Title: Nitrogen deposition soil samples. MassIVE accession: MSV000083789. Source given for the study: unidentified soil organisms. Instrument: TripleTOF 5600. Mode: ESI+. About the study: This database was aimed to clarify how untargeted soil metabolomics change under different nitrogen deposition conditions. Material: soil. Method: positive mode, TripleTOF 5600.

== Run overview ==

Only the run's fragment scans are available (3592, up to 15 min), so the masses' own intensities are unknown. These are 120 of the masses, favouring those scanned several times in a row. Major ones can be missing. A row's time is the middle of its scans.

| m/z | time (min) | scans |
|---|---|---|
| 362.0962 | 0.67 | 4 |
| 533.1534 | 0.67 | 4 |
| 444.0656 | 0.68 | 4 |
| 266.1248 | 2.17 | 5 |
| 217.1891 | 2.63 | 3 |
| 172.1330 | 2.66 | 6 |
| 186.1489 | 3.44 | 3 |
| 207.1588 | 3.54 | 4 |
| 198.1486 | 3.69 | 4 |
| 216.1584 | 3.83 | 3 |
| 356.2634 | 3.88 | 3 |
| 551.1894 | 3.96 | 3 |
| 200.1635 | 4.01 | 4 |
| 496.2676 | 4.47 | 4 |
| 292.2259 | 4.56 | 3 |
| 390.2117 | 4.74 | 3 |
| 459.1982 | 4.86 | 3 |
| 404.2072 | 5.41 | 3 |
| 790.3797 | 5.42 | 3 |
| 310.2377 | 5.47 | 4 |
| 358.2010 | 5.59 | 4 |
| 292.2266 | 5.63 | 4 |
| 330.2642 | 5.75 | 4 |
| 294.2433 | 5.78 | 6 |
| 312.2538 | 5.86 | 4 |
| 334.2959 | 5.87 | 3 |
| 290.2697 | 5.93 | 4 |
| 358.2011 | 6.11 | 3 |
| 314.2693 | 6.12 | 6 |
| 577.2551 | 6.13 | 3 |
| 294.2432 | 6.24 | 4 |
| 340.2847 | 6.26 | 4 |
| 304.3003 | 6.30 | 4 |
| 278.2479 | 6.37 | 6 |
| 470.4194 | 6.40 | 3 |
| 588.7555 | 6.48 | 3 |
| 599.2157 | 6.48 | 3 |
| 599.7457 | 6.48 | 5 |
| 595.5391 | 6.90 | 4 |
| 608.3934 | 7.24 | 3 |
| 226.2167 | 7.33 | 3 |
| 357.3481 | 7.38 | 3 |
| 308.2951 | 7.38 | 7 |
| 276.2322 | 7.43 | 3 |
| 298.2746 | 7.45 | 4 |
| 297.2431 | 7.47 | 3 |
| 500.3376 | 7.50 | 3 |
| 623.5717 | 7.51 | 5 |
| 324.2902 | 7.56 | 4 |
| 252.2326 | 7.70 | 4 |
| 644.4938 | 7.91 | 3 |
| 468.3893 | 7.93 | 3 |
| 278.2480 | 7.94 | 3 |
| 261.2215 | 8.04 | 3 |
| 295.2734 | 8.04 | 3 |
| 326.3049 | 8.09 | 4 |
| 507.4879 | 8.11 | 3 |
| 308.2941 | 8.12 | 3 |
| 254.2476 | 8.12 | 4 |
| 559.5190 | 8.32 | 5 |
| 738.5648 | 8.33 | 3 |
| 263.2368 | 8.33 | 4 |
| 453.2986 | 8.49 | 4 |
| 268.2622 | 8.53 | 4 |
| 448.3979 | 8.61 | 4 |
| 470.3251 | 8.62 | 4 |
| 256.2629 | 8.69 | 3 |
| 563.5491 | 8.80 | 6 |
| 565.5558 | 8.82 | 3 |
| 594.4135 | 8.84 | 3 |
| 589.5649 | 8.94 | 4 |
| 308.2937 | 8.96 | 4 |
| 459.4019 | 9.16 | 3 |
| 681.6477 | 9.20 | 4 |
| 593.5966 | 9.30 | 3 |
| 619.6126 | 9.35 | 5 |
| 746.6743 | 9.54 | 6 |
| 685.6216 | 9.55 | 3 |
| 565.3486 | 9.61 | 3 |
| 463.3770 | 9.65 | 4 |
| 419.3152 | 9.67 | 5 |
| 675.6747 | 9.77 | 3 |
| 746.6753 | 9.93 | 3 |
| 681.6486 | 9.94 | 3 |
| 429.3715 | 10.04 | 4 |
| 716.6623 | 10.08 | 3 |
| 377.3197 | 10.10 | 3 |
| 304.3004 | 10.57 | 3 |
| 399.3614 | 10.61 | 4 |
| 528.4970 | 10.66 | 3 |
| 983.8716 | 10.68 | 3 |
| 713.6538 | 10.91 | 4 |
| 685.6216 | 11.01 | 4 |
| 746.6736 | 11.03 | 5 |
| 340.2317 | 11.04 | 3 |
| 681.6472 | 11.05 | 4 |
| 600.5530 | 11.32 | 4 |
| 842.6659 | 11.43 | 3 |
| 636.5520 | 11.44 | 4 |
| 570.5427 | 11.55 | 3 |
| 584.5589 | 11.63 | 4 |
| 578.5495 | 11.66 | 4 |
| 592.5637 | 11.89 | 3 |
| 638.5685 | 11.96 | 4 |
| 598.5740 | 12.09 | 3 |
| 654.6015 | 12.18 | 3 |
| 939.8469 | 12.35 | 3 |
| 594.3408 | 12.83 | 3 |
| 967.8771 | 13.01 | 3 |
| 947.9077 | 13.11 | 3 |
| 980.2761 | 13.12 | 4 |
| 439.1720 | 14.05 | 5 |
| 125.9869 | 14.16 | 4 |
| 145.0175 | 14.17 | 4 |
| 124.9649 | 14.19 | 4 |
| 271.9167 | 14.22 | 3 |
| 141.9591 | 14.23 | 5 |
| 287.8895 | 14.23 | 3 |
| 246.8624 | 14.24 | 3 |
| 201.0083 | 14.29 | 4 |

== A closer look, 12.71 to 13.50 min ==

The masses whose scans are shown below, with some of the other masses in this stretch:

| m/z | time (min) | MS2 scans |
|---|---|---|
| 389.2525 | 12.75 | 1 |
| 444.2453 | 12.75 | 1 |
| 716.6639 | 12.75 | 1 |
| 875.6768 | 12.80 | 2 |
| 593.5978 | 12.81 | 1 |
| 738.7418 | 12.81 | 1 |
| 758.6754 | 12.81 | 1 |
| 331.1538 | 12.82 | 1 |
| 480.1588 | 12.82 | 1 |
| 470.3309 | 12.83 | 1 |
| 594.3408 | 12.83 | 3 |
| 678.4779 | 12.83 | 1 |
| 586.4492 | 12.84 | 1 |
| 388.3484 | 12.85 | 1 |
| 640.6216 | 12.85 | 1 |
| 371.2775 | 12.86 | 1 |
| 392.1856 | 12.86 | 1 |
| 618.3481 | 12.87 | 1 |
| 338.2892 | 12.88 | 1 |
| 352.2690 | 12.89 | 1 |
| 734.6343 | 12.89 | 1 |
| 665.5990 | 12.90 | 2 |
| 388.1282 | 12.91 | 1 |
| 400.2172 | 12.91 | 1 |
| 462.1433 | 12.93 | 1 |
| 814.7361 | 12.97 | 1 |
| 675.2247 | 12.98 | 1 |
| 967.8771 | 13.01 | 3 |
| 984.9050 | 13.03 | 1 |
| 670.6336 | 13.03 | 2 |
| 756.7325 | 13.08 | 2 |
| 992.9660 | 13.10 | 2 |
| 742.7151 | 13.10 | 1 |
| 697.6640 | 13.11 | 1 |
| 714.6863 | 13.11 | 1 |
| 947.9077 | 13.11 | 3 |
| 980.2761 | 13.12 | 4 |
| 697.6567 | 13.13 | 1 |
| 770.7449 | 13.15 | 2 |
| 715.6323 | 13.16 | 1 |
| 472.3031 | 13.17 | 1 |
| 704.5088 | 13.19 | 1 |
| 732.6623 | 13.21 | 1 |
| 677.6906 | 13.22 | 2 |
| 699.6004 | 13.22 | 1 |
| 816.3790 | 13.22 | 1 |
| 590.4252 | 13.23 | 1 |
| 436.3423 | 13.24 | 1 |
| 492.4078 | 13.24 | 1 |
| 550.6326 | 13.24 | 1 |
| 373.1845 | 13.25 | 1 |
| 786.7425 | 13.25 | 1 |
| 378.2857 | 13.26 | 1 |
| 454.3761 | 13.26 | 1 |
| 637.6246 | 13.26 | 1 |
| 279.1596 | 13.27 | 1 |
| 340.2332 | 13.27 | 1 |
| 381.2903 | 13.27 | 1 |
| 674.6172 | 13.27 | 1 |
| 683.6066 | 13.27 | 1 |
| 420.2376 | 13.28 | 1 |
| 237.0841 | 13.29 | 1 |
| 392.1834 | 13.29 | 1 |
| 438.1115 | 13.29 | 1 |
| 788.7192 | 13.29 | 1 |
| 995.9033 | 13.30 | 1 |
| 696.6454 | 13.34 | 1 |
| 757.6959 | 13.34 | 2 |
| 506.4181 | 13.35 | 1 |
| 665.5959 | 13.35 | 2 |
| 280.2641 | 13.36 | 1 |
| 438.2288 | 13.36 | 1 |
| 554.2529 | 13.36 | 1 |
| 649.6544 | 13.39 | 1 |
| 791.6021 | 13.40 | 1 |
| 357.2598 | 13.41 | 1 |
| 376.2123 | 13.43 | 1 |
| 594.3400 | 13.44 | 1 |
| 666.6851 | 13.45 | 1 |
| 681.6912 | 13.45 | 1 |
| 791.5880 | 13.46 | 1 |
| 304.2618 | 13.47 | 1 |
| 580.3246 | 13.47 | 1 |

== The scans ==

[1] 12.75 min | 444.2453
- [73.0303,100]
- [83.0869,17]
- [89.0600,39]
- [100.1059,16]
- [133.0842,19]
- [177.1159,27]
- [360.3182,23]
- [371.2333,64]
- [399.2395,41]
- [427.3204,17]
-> Fragments with one fitting formula: 89.0600 C4H9O2+, 83.0869 C6H11+. Often a marker: 89.0600 (polyethylene glycol unit); isomers are possible.

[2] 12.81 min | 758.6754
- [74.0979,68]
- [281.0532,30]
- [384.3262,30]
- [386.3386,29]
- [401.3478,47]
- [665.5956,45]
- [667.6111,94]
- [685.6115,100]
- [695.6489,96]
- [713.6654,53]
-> Losses from the precursor: C3H9NO2 to 667.6111. Fragments with one fitting formula: 74.0979 C4H12N+.

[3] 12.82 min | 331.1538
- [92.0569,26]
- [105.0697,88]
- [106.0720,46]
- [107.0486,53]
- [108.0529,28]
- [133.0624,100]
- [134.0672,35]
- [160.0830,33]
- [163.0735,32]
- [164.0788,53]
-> Likely formula C19H22O5 ([M+H]+, ion C19H23O5+). Some main peaks are unassigned, so the spectrum may be mixed.

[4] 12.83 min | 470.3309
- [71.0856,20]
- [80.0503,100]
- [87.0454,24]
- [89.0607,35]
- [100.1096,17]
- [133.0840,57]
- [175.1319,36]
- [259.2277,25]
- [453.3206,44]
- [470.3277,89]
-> Fragments with one fitting formula: 89.0607 C4H9O2+, 87.0454 C4H7O2+, 80.0503 C5H6N+, 71.0856 C5H11+. Often a marker: 89.0607 (polyethylene glycol unit); isomers are possible.

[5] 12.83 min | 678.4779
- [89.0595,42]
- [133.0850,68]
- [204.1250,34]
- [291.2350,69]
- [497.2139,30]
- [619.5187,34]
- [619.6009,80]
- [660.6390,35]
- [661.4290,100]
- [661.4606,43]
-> Best ion formula, uncertain: C35H68NO11+.

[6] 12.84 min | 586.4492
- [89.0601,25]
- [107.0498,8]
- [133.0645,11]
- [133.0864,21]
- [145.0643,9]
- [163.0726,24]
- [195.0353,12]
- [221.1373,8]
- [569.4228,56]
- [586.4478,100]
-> Losses from the precursor: NH3 to 569.4228. Fragments with one fitting formula: 89.0601 C4H9O2+. Often a marker: 89.0601 (polyethylene glycol unit); isomers are possible.

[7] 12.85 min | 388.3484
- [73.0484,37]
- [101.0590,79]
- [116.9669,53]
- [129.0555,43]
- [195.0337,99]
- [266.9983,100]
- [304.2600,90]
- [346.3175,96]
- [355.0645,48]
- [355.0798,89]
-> Unassigned.

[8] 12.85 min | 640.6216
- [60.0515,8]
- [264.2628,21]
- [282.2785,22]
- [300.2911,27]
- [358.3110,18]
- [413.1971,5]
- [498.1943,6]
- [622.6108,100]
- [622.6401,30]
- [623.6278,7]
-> Likely formula C40H81NO4 ([M+H]+, ion C40H82NO4+). Confidence 0.95.
Fragment ions:
622.6108 C40H80NO3+ (loss of H2O)
300.2911 C18H38NO2+
282.2785 C18H36NO+

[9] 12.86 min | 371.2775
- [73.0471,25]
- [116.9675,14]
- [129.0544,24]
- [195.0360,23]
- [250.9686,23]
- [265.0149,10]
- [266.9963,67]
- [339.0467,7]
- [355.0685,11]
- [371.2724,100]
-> Reads as siloxane background ion. Confidence 0.95.

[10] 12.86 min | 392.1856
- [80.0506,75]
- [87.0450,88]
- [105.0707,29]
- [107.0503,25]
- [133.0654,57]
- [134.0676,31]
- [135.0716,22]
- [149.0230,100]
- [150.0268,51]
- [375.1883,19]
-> Fragments with one fitting formula: 105.0707 C8H9+, 87.0450 C4H7O2+, 80.0506 C5H6N+.

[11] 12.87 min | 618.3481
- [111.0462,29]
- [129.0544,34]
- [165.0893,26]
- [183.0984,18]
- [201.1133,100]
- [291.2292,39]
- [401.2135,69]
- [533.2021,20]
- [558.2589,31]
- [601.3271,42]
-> [M+NH4]+ of C30H48O12, probably (AA-BD)3 cyclic, O=C1CCCCC(=O)OCCCCOC(=O)CCCCC(=O)OCCCCOC(=O)CCCCC(=O)OCCCCO1. Confidence 0.83. Class: Carboxylic acids and derivatives.
Fragment ions:
601.3271 C30H49O12+ (loss of NH3)
401.2135 C20H33O8+
291.2292 C19H31O2+
201.1133 C10H17O4+
129.0544 C6H9O3+
Candidates for C30H48O12 [M+NH4]+, with the chance of each:
83% (AA-BD)3 cyclic, O=C1CCCCC(=O)OCCCCOC(=O)CCCCC(=O)OCCCCOC(=O)CCCCC(=O)OCCCCO1
17% something else

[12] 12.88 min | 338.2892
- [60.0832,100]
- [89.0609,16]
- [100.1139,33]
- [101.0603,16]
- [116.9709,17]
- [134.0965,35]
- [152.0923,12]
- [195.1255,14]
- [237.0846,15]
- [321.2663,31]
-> Fragments with one fitting formula: 134.0965 C9H12N+, 89.0609 C4H9O2+. Often a marker: 89.0609 (polyethylene glycol unit); isomers are possible.

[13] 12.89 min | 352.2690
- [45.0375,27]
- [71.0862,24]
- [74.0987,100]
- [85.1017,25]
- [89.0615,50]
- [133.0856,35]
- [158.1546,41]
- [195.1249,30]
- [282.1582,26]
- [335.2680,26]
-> Fragments with one fitting formula: 85.1017 C6H13+, 71.0862 C5H11+.

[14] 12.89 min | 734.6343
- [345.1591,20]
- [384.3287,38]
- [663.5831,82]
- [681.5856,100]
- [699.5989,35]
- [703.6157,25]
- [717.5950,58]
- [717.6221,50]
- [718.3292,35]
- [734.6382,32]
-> Candidate ion formulas, none certain: C45H84NO6+, score 0.09. Losses from the precursor: H2O + NH3 to 699.5989.

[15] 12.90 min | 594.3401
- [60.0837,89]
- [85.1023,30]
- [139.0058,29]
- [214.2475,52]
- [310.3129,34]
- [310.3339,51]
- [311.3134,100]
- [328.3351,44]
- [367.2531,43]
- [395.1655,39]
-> Fragments with one fitting formula: 85.1023 C6H13+.

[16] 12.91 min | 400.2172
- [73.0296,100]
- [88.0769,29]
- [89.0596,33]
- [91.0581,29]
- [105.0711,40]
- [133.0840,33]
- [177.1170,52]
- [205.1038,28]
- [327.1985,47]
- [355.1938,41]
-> Losses from the precursor: CH3NO to 355.1938. Fragments with one fitting formula: 89.0596 C4H9O2+, 88.0769 C4H10NO+, 73.0296 C3H5O2+. Often a marker: 89.0596 (polyethylene glycol unit); isomers are possible.

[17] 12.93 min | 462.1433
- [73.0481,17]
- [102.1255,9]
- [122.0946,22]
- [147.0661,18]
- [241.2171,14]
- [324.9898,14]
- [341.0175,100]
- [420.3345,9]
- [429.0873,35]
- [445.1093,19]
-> Reads as siloxane background ion. Confidence 0.95.

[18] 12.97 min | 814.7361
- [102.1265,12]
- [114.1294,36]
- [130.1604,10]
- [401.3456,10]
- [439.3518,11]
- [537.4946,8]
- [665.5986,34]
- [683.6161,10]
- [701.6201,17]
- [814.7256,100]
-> Fragments with one fitting formula: 130.1604 C8H20N+, 102.1265 C6H16N+.

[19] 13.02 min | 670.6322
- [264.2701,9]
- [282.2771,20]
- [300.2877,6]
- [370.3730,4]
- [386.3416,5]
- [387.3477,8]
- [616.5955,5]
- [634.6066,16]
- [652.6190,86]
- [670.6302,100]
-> Likely formula C41H83NO5 ([M+H]+, ion C41H84NO5+). Confidence 0.96.
Fragment ions:
670.6302 C41H84NO5+ precursor
652.6190 C41H82NO4+ (loss of H2O)
387.3477 C23H47O4+
300.2877 C18H38NO2+
282.2771 C18H36NO+
264.2701 C18H34N+

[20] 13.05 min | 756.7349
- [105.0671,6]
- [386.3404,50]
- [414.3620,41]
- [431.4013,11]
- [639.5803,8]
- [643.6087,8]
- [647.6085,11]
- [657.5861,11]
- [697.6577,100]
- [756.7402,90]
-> Candidate ion formulas, none certain: C49H94N3O2+, score 0.16. Losses from the precursor: C3H9N to 697.6577.

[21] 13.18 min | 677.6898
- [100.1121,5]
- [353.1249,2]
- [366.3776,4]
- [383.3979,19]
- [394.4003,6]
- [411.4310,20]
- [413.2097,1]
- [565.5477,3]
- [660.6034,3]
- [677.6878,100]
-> Candidate ion formulas, none certain: C44H89N2O2+, score 0.23. Fragments with one fitting formula: 100.1121 C6H14N+.

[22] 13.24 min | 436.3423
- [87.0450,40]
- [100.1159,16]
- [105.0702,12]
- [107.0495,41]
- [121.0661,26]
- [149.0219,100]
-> Best ion formula, uncertain: C26H46NO4+. Confidence 0.73. Class: Benzene and substituted derivatives.
Fragment ions:
149.0219 C8H5O3+
121.0661 C8H9O+
107.0495 C7H7O+
105.0702 C8H9+
87.0450 C4H7O2+

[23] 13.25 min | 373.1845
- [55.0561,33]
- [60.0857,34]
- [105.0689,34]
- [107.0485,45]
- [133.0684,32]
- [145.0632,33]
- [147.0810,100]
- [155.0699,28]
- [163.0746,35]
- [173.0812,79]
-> Unassigned.

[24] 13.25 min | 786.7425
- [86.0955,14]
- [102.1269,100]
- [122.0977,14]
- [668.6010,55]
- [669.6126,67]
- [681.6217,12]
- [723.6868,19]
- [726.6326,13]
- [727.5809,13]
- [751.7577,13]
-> Fragments with one fitting formula: 122.0977 C8H12N+, 102.1269 C6H16N+, 86.0955 C5H12N+.

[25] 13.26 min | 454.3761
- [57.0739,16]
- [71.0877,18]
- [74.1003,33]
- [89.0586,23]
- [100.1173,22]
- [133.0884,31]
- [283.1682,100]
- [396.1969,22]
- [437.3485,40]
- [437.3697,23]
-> Losses from the precursor: NH3 to 437.3485. Fragments with one fitting formula: 89.0586 C4H9O2+. Often a marker: 89.0586 (polyethylene glycol unit); isomers are possible.

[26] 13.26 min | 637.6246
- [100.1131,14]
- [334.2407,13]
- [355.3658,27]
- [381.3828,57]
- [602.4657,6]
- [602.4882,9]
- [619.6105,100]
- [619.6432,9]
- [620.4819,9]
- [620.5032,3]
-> Likely formula C40H80N2O3 ([M+H]+, ion C40H81N2O3+). Confidence 0.96. Class: Fatty Acyls.
Fragment ions:
619.6105 C40H79N2O2+ (loss of H2O)
381.3828 C24H49N2O+
355.3658 C22H47N2O+
100.1131 C6H14N+
Candidates for C40H80N2O3 [M+H]+, with the chance of each:
6% CCCCCCCCCCCCCCCC(=O)NCCCCCCNC(=O)CCCCCCCCCCC(O)CCCCCC (in silico)
4% CCCCCCCCCCCCCCCC(=O)NCCCCCCNC(=O)CC(O)CCCCCCCCCCCCCCC (in silico)
90% something else

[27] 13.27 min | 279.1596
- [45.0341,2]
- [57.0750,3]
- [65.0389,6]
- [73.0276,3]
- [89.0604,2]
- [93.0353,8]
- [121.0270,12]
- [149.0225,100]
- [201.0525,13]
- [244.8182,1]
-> Likely Dibutyl phthalate, CCCCOC(=O)c1ccccc1C(=O)OCCCC or a close isomer (C16H22O4, [M+H]+). Confidence 0.78. Class: Benzene and substituted derivatives.
Fragment ions:
149.0225 C8H5O3+ (loss of C8H18O)
121.0270 C7H5O2+ (loss of C9H18O2)
65.0389 C5H5+

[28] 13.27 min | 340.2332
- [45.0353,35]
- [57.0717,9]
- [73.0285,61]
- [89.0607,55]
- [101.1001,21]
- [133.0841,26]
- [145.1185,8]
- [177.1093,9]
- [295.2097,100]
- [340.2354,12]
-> Candidate ion formulas, none certain: C15H34NO7+, score 0.26. Fragments with one fitting formula: 89.0607 C4H9O2+, 73.0285 C3H5O2+. Often a marker: 89.0607 (polyethylene glycol unit); isomers are possible.

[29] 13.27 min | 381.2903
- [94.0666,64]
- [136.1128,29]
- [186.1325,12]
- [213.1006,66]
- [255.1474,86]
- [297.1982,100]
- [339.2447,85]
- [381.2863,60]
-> Tentatively 1,3-bis[2,6-di(propan-2-yl)phenyl]urea, CC(C)c1cccc(C(C)C)c1NC(=O)Nc1c(C(C)C)cccc1C(C)C or a related isomer (C25H36N2O, [M+H]+). Confidence 0.52. Class: Benzene and substituted derivatives.
Fragment ions:
381.2863 C25H37N2O+ precursor
339.2447 C22H31N2O+ (loss of C3H6)
297.1982 C19H25N2O+ (loss of C6H12)
255.1474 C16H19N2O+ (loss of C9H18)
213.1006 C13H13N2O+ (loss of C12H24)
136.1128 C9H14N+
94.0666 C6H8N+
Candidates for C25H36N2O [M+H]+, with the chance of each:
37% 1,3-bis[2,6-di(propan-2-yl)phenyl]urea, CC(C)c1cccc(C(C)C)c1NC(=O)Nc1c(C(C)C)cccc1C(C)C
63% something else

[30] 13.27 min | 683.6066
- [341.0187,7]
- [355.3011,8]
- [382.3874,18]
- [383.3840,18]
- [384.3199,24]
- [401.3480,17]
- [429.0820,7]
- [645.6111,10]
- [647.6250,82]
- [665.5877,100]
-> Best ion formula, uncertain: C44H79N2O3+. Another ion of the same compound would help confirm this.

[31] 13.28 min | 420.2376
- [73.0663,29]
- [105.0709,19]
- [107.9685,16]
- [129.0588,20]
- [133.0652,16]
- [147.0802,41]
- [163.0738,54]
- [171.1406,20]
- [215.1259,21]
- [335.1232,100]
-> Fragments with one fitting formula: 105.0709 C8H9+, 73.0663 C4H9O+.

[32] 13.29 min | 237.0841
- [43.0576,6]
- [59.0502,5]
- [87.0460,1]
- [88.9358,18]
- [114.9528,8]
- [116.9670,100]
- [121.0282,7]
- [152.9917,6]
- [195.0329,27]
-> Reads as calcium adduct ion (CaC8H21O3S+). Confidence 0.93.

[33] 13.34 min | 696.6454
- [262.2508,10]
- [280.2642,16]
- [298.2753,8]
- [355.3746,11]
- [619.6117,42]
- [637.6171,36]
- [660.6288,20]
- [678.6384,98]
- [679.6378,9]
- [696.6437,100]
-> Likely the lipid Cer 43:1;O4 (C43H85NO5, [M+H]+). Confidence 0.84.
Fragment ions:
696.6437 C43H86NO5+ precursor
678.6384 C43H84NO4+ (loss of H2O)
660.6288 C43H82NO3+ (loss of 2 H2O)
637.6171 C41H81O4+ (loss of C2H5NO)
298.2753 C18H36NO2+
280.2642 C18H34NO+
262.2508 C18H32N+

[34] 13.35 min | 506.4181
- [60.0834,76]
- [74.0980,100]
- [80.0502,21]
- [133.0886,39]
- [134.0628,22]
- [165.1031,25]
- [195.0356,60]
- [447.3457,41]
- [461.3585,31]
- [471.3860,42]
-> Losses from the precursor: C2H7N to 461.3585, C3H9N to 447.3457. Fragments with one fitting formula: 80.0502 C5H6N+.

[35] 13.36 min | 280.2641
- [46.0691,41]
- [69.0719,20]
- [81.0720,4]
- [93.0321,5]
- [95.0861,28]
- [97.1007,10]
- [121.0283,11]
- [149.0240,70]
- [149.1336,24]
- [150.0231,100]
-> Best ion formula, uncertain: C18H34NO+. May be an in-source fragment. Some main peaks are unassigned, so the spectrum may be mixed.

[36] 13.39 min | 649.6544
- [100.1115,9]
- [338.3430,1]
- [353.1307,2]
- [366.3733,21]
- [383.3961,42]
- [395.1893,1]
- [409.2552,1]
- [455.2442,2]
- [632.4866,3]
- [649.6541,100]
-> Tentatively N-[6-(octadecanoylamino)hexyl]octadecanamide, CCCCCCCCCCCCCCCCCC(=O)NCCCCCCNC(=O)CCCCCCCCCCCCCCCCC or a related isomer (C42H84N2O2, [M+H]+). Confidence 0.51. Class: Fatty Acyls.
Fragment ions:
649.6541 C42H85N2O2+ precursor
383.3961 C24H51N2O+
366.3733 C24H48NO+
100.1115 C6H14N+
Candidates for C42H84N2O2 [M+H]+, with the chance of each:
36% N-[6-(octadecanoylamino)hexyl]octadecanamide, CCCCCCCCCCCCCCCCCC(=O)NCCCCCCNC(=O)CCCCCCCCCCCCCCCCC
64% something else

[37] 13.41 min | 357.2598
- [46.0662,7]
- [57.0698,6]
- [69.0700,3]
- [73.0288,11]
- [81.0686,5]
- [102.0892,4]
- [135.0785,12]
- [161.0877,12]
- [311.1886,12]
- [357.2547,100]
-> Fragments with one fitting formula: 73.0288 C3H5O2+, 69.0700 C5H9+, 57.0698 C4H9+, 46.0662 C2H8N+.

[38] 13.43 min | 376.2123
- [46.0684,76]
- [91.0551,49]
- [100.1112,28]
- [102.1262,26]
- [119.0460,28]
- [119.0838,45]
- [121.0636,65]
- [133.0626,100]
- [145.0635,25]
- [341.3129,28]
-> Fragments with one fitting formula: 100.1112 C6H14N+, 91.0551 C7H7+. Often a marker: 91.0551 (benzyl or tropylium); isomers are possible.

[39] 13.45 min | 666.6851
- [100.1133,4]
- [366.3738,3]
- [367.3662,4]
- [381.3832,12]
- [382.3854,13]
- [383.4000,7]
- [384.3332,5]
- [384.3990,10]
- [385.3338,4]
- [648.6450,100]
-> Comes out with scan 36, and together they fit one molecule, C42H84N2O2, as [M+H]+ there and [M+NH4]+ here. So this ion is probably C42H88N3O2+.

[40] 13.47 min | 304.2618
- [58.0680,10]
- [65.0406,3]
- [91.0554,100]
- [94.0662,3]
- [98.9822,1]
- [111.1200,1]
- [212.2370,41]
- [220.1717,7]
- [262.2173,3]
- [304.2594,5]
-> Candidate ion formulas, none certain: C20H34NO+, score 0.86. Top candidate: [M+H]+ of C20H33NO. If C20H34NO+: fragments: 220.1717 C14H22NO+, 212.2370 C14H30N+, 91.0554 C7H7+.

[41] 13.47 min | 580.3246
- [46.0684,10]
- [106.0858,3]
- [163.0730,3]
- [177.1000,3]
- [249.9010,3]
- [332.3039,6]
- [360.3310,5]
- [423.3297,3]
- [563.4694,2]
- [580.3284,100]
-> Fragments with one fitting formula: 106.0858 C4H12NO2+.

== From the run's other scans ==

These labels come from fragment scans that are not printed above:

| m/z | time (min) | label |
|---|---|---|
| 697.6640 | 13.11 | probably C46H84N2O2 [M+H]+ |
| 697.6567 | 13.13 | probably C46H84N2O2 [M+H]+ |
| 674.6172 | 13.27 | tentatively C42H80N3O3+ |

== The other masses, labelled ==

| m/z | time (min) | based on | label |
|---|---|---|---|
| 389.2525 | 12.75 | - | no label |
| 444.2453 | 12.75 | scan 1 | no label |
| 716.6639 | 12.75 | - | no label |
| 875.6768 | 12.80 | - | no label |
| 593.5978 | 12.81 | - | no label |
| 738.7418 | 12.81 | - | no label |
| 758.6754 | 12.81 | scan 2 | no label |
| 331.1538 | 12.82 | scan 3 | probably C19H22O5 [M+H]+ (the spectrum may be mixed) |
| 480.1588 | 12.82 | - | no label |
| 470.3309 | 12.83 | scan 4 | no label |
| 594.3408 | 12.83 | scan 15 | no label |
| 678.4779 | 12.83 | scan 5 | tentatively C35H68NO11+ |
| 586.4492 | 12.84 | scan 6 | no label |
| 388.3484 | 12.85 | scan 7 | no label |
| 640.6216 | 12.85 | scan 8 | probably C40H81NO4 [M+H]+ |
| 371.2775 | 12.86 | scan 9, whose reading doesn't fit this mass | no label |
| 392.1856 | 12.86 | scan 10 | no label |
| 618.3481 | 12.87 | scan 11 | likely (AA-BD)3 cyclic, C30H48O12 [M+NH4]+, usually a lab contaminant |
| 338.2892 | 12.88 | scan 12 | no label |
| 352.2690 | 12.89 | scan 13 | no label |
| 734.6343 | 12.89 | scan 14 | no label |
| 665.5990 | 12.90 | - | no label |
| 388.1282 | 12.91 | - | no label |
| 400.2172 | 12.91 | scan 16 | no label |
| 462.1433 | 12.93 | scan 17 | probably a siloxane background ion |
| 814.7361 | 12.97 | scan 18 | no label |
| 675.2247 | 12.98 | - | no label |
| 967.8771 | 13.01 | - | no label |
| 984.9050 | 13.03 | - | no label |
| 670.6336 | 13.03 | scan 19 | probably C41H83NO5 [M+H]+ |
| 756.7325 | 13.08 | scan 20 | no label |
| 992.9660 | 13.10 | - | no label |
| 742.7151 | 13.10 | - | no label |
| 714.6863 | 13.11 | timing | probably [M+NH4]+ of the molecule that gives 697.6567 (C46H84N2O2) |
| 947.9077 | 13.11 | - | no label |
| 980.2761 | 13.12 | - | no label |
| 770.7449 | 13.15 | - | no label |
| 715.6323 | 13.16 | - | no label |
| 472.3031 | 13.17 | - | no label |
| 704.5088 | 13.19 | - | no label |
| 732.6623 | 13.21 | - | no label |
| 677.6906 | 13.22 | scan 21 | no label |
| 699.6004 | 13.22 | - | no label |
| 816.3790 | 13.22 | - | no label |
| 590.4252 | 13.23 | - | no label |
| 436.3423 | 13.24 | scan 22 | tentatively C26H46NO4+ |
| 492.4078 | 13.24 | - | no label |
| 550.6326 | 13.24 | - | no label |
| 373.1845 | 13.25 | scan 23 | no label |
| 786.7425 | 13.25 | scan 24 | no label |
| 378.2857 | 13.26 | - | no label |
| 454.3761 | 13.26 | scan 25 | no label |
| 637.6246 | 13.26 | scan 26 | probably C40H80N2O3 [M+H]+ |
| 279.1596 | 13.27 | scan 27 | likely Dibutyl phthalate or an isomer, C16H22O4 [M+H]+, usually a lab contaminant |
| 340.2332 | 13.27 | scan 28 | no label |
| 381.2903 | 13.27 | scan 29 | tentatively 1,3-bis[2,6-di(propan-2-yl)phenyl]urea or an isomer, C25H36N2O [M+H]+, usually a lab contaminant |
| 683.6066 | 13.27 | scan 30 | tentatively C44H79N2O3+ |
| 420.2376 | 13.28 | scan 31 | no label |
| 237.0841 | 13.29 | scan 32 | probably a calcium adduct ion |
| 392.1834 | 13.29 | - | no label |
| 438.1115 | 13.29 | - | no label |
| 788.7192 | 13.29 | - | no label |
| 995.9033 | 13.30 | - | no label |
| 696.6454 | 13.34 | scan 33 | likely Cer 43:1;O4, C43H85NO5 [M+H]+ |
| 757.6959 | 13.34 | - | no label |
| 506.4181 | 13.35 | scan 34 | no label |
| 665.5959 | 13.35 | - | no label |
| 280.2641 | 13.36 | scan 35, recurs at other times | tentatively C18H34NO+ (the spectrum may be mixed) (perhaps background, or a peak's tail) |
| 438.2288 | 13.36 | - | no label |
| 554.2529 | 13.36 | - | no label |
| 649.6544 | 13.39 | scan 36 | tentatively N-[6-(octadecanoylamino)hexyl]octadecanamide or an isomer, C42H84N2O2 [M+H]+, usually a lab contaminant |
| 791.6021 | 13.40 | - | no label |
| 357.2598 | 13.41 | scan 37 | no label |
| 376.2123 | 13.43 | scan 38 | no label |
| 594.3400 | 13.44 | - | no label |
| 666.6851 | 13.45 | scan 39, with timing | probably [M+NH4]+ of the molecule that gives 649.6544 (tentatively N-[6-(octadecanoylamino)hexyl]octadecanamide or an isomer), usually a lab contaminant |
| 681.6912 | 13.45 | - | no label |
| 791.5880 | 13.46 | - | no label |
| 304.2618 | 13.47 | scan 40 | no label |
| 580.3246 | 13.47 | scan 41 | no label |

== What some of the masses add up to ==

- At 13.13 min, 2 masses probably come from one molecule, C46H84N2O2: 697.6567 [M+H]+ and 714.6863 [M+NH4]+.
- At 13.39 min, 2 masses probably come from one molecule, tentatively N-[6-(octadecanoylamino)hexyl]octadecanamide or an isomer (C42H84N2O2), usually a lab contaminant: 649.6544 [M+H]+ and 666.6851 [M+NH4]+.